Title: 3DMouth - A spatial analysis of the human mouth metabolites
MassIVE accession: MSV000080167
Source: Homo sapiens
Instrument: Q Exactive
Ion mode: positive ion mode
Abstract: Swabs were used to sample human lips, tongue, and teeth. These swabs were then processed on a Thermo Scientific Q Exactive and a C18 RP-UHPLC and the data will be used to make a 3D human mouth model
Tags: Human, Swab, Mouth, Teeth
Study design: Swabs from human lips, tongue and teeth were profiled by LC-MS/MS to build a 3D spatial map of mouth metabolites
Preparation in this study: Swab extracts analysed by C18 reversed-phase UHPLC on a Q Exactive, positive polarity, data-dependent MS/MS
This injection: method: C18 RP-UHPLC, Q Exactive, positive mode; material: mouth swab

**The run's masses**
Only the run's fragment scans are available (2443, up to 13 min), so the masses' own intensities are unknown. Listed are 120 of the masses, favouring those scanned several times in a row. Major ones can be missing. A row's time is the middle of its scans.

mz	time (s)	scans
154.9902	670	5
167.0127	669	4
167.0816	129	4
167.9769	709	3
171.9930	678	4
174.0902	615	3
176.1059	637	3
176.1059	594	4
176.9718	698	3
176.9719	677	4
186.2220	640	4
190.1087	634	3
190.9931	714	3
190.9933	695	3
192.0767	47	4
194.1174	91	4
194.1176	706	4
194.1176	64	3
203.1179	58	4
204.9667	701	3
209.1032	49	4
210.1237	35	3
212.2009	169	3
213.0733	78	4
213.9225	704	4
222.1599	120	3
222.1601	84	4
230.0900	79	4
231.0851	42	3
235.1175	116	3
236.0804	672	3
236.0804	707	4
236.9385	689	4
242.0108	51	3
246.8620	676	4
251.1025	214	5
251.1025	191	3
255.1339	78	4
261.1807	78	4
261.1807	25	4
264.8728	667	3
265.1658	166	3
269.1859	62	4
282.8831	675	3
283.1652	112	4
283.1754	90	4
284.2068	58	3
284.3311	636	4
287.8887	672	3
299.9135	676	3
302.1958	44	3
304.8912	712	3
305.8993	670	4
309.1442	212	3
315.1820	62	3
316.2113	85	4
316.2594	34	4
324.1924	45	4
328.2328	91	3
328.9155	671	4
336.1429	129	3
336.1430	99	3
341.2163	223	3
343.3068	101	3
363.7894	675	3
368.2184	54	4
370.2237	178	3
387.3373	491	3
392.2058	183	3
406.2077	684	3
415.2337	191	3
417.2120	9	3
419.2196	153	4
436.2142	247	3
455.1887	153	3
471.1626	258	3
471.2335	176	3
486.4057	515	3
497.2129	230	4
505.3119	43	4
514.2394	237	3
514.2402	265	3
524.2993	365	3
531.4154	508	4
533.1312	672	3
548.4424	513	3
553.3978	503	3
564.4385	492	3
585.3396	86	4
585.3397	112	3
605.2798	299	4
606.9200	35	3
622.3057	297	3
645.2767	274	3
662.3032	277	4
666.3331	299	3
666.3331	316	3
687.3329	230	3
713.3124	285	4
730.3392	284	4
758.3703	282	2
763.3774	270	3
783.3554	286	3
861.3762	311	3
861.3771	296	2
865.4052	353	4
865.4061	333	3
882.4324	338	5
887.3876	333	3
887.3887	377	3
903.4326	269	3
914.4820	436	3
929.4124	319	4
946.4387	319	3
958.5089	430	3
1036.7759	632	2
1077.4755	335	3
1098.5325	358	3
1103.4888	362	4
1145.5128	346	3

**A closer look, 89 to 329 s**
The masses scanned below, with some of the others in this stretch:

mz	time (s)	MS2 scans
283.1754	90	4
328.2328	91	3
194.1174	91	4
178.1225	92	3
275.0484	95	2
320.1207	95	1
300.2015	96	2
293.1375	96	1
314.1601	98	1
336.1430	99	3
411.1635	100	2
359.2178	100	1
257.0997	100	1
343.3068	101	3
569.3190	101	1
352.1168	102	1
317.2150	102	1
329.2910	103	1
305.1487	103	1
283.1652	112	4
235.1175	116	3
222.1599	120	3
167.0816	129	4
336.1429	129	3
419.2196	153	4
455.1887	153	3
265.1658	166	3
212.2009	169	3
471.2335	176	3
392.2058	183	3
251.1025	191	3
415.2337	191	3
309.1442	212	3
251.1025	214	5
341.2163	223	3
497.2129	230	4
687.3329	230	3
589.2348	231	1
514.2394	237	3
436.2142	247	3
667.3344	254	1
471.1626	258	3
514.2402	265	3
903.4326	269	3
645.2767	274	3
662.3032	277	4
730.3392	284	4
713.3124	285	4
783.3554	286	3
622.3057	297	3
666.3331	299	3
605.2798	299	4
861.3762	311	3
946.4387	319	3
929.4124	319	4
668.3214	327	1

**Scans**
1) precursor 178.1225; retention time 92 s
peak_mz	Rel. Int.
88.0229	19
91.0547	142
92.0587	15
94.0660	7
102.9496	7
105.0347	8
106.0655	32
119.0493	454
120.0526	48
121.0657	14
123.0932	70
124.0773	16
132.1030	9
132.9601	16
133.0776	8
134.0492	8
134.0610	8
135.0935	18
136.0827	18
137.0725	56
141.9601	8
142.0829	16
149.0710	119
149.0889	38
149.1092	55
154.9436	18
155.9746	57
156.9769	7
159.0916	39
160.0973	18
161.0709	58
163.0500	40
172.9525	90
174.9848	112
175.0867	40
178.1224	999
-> Composition C11H16NO+; not identified further.

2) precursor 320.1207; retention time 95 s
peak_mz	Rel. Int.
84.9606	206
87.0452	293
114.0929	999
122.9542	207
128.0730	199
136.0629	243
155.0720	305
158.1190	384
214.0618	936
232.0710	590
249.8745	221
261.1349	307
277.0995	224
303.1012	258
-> By mass alone: 114.0929 C6H12NO+, 87.0452 C4H7O2+. No confident formula. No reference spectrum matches.

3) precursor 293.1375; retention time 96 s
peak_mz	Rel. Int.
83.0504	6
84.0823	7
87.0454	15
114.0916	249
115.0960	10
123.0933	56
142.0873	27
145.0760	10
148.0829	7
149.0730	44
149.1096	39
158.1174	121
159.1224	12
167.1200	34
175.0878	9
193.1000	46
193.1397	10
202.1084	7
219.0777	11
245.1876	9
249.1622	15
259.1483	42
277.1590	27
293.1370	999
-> Likely formula C15H18N4O ([M+Na]+, ion C15H18N4NaO+). Another ion of the same compound would help confirm this. (p = 0.70).
Annotated peaks:
- 114.0916: C6H12NO+
- 293.1370: precursor

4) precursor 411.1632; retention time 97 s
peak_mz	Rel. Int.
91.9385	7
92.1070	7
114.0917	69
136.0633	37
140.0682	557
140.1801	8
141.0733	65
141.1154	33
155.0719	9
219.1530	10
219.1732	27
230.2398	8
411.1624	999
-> Composition C18H28NaO9+; not identified further. Another ion of the same compound would help confirm this.

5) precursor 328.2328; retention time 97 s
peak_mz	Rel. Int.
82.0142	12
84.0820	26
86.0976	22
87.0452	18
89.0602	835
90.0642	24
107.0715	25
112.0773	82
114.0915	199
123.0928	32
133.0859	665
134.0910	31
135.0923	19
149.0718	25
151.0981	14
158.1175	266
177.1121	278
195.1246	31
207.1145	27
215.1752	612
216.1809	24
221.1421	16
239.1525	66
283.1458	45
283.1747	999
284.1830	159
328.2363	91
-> Ion formula probably C14H34NO7+. (p = 0.84). Class: Organooxygen compounds. A better scan would help confirm this.
Annotated peaks:
- 89.0602: C4H9O2+
- 133.0859: C6H13O3+
- 158.1175: C8H16NO2+
- 177.1121: C8H17O4+
- 283.1747: C12H27O7+ (C2H7N lost)
- 328.2363: precursor

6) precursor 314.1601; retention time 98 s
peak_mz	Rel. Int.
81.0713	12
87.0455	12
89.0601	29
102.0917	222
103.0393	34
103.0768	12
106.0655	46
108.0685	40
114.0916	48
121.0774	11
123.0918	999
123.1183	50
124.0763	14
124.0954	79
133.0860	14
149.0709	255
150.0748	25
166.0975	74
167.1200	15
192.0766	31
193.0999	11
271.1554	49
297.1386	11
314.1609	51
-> By mass alone: 123.1183 C9H15+, 123.0918 C7H11N2+. No confident formula. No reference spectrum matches.

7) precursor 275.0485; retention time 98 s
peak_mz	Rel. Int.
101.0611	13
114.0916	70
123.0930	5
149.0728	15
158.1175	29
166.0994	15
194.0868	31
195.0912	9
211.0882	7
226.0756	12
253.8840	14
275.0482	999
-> Composition C13H11N2O3S+; not identified further.

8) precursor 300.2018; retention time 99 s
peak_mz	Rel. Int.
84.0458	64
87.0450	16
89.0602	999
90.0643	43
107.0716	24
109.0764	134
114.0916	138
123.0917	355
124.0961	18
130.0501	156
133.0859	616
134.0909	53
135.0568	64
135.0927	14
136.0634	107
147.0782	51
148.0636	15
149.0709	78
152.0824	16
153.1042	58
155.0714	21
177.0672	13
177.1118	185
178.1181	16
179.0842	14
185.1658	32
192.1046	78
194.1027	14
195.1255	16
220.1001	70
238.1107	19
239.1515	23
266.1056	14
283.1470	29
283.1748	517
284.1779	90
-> [M+NH4]+ of C12H26O7, probably Hexaethylene glycol, OCCOCCOCCOCCOCCOCCO. (p = 0.82).
Annotated peaks:
- 89.0602: C4H9O2+ from *CCOCCO
- 133.0859: C6H13O3+ from *CCOCCOCCO
- 283.1748: C12H27O7+ (NH3 lost)
Possible structures for C12H26O7 [M+NH4]+ (probability):
- Hexaethylene glycol, OCCOCCOCCOCCOCCOCCO (0.82)
- not listed (0.18)

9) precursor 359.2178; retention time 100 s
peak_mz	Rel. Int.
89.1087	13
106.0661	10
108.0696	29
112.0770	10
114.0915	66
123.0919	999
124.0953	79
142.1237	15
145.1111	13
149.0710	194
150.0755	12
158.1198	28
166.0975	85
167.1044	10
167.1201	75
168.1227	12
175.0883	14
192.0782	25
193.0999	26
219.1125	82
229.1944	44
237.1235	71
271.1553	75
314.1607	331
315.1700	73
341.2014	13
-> Ion formula probably C18H27N6O2+. (p = 0.65).
Annotated peaks:
- 114.0915: C6H12NO+
- 123.0919: C7H11N2+
- 149.0710: C8H9N2O+
- 166.0975: C8H12N3O+
- 219.1125: C12H15N2O2+
- 271.1553: C15H19N4O+ (C3H8N2O lost)
- 314.1607: C16H20N5O2+ (C2H7N lost)

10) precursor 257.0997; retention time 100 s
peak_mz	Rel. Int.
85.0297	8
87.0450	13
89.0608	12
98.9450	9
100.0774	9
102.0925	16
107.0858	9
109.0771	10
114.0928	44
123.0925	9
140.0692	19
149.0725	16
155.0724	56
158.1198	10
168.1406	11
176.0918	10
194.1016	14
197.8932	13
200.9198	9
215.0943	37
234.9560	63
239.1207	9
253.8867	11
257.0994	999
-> Composition C10H18NaO6+; not identified further. Another ion of the same compound would help confirm this.

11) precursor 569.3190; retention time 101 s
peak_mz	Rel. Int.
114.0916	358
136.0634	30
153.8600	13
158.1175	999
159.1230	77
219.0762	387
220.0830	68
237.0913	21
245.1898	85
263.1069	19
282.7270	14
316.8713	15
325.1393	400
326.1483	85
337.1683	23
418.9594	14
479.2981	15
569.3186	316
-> Ion formula probably C27H45N4O9+. (p = 0.50).
Annotated peaks:
- 114.0916: C6H12NO+
- 158.1175: C8H16NO2+
- 219.0762: C11H11N2O3+
- 220.0830: C8H14NO6+
- 245.1898: C17H25O+
- 325.1393: C15H21N2O6+
- 569.3186: precursor

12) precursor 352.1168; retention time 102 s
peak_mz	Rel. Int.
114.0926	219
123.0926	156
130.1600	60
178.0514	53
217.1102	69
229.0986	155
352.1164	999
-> By mass alone: 130.1600 C8H20N+, 123.0926 C7H11N2+, 114.0926 C6H12NO+. No confident formula. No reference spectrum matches.

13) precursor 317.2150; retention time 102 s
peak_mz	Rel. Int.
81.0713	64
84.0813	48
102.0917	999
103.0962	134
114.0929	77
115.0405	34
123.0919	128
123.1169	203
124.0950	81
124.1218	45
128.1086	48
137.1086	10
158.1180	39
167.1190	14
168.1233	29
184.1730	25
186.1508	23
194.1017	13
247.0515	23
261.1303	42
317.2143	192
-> Likely formula C16H29NO5 ([M+H]+, ion C16H30NO5+). What was isolated is the M+1 isotope of that ion. (p = 0.79)

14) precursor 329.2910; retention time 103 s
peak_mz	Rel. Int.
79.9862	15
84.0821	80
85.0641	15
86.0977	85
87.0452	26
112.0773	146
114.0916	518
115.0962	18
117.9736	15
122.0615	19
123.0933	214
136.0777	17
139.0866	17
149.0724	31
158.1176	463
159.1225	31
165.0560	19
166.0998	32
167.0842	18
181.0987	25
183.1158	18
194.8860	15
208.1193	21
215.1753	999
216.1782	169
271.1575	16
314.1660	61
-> By mass alone: 86.0977 C5H12N+, 84.0821 C5H10N+. Candidate ion formulas, none certain: C17H37N4O2+ 0.16. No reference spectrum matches.

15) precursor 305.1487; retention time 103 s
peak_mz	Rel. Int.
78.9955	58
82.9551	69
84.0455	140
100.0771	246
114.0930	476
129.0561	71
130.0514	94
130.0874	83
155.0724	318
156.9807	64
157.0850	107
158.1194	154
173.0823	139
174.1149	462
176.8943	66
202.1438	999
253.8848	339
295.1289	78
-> By mass alone: 130.0874 C6H12NO2+, 100.0771 C5H10NO+, 84.0455 C4H6NO+. No confident formula. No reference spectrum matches.

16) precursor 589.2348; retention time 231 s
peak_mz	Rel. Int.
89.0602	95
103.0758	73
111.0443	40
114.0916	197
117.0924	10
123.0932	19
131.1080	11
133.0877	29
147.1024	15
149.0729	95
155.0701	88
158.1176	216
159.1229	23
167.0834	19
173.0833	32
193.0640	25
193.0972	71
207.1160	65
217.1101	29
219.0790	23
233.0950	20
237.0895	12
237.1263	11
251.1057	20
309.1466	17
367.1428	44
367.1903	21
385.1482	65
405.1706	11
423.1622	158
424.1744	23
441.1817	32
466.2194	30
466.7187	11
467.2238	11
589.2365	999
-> By mass alone: 131.1080 C7H15O2+, 123.0932 C7H11N2+, 89.0602 C4H9O2+. No confident formula. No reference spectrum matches.

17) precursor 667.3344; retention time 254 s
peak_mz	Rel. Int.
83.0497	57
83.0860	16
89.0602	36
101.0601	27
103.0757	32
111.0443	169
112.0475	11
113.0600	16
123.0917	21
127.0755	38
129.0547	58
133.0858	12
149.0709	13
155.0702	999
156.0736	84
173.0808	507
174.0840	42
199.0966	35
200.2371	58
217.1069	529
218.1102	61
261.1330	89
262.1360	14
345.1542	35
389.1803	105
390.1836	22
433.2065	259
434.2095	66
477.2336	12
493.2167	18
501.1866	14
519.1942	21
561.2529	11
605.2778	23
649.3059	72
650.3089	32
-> Candidate ion formulas, none certain: C35H47N4O9+ 0.15. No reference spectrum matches.

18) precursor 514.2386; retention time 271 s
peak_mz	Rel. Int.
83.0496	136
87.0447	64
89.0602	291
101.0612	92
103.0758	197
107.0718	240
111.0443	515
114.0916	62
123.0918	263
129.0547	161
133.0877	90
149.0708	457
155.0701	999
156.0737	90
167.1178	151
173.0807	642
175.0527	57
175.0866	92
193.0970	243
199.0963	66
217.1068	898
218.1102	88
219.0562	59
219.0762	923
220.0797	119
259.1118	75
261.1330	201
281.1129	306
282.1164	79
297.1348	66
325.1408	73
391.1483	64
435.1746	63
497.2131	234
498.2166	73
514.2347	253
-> Precursor loses NH3 to 497.2131. By mass alone: 123.0918 C7H11N2+, 101.0612 C5H9O2+, 89.0602 C4H9O2+, 87.0447 C4H7O2+. Candidate ion formulas, none certain: C23H36N3O10+ 0.44; C27H36N3O5S+ 0.14. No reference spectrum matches.

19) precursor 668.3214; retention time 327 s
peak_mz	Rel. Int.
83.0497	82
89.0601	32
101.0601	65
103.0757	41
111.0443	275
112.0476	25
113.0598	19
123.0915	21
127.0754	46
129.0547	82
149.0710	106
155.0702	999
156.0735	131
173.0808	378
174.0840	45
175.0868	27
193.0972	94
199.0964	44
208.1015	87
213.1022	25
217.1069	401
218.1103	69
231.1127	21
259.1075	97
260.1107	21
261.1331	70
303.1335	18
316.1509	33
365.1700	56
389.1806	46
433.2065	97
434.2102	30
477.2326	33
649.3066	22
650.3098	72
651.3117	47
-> No confident formula. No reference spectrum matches.

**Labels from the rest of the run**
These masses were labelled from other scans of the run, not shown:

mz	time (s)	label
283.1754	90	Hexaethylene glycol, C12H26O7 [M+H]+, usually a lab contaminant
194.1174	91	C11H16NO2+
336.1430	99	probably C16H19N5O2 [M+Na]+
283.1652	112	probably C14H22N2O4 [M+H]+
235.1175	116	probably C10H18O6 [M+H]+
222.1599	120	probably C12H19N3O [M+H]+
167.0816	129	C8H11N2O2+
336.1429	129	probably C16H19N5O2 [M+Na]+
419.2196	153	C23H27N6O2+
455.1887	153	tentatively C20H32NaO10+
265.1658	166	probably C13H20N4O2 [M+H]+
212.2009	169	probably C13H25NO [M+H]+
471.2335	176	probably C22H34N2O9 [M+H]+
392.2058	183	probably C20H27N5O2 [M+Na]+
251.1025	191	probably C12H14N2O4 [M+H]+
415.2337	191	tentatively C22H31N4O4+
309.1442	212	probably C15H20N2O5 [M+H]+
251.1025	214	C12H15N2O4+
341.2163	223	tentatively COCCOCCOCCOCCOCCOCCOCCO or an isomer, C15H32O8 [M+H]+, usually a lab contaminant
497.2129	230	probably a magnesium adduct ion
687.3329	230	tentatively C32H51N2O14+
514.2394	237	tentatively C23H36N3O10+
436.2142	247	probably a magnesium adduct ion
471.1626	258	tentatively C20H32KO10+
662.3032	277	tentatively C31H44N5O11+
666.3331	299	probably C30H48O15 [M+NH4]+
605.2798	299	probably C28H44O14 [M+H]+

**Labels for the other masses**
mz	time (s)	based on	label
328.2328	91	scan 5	tentatively C14H34NO7+
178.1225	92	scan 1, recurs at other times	probably C11H16NO+ (perhaps background, or a peak's tail)
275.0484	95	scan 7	probably C13H11N2O3S+
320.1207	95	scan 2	unassigned
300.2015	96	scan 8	likely Hexaethylene glycol, C12H26O7 [M+NH4]+, usually a lab contaminant
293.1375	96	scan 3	probably C15H18N4O [M+Na]+
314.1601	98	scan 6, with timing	probably [M+H]+ of the molecule that gives 336.1430 (C16H19N5O2)
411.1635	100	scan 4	probably C18H28NaO9+
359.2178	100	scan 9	tentatively C18H27N6O2+
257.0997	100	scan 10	probably C10H18NaO6+
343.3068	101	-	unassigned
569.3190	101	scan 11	tentatively C27H45N4O9+
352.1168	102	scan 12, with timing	probably [M+K]+ of the molecule that gives 336.1430 (C16H19N5O2)
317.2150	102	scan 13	perhaps an isotope peak of C16H30NO5+
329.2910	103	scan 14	unassigned
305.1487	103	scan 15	unassigned
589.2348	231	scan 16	unassigned
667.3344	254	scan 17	unassigned
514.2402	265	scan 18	unassigned
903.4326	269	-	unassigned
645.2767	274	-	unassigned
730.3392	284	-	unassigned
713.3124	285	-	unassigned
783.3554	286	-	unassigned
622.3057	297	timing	probably [M+NH4]+ of the molecule that gives 605.2798 (C28H44O14)
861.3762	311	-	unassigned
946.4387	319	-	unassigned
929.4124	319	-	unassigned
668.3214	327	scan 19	unassigned

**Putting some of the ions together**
- At 99 s, 3 masses probably come from one molecule, C16H19N5O2: 336.1430 [M+Na]+, 314.1601 [M+H]+ and 352.1168 [M+K]+.
- At 299 s, 2 masses probably come from one molecule, C28H44O14: 605.2798 [M+H]+ and 622.3057 [M+NH4]+.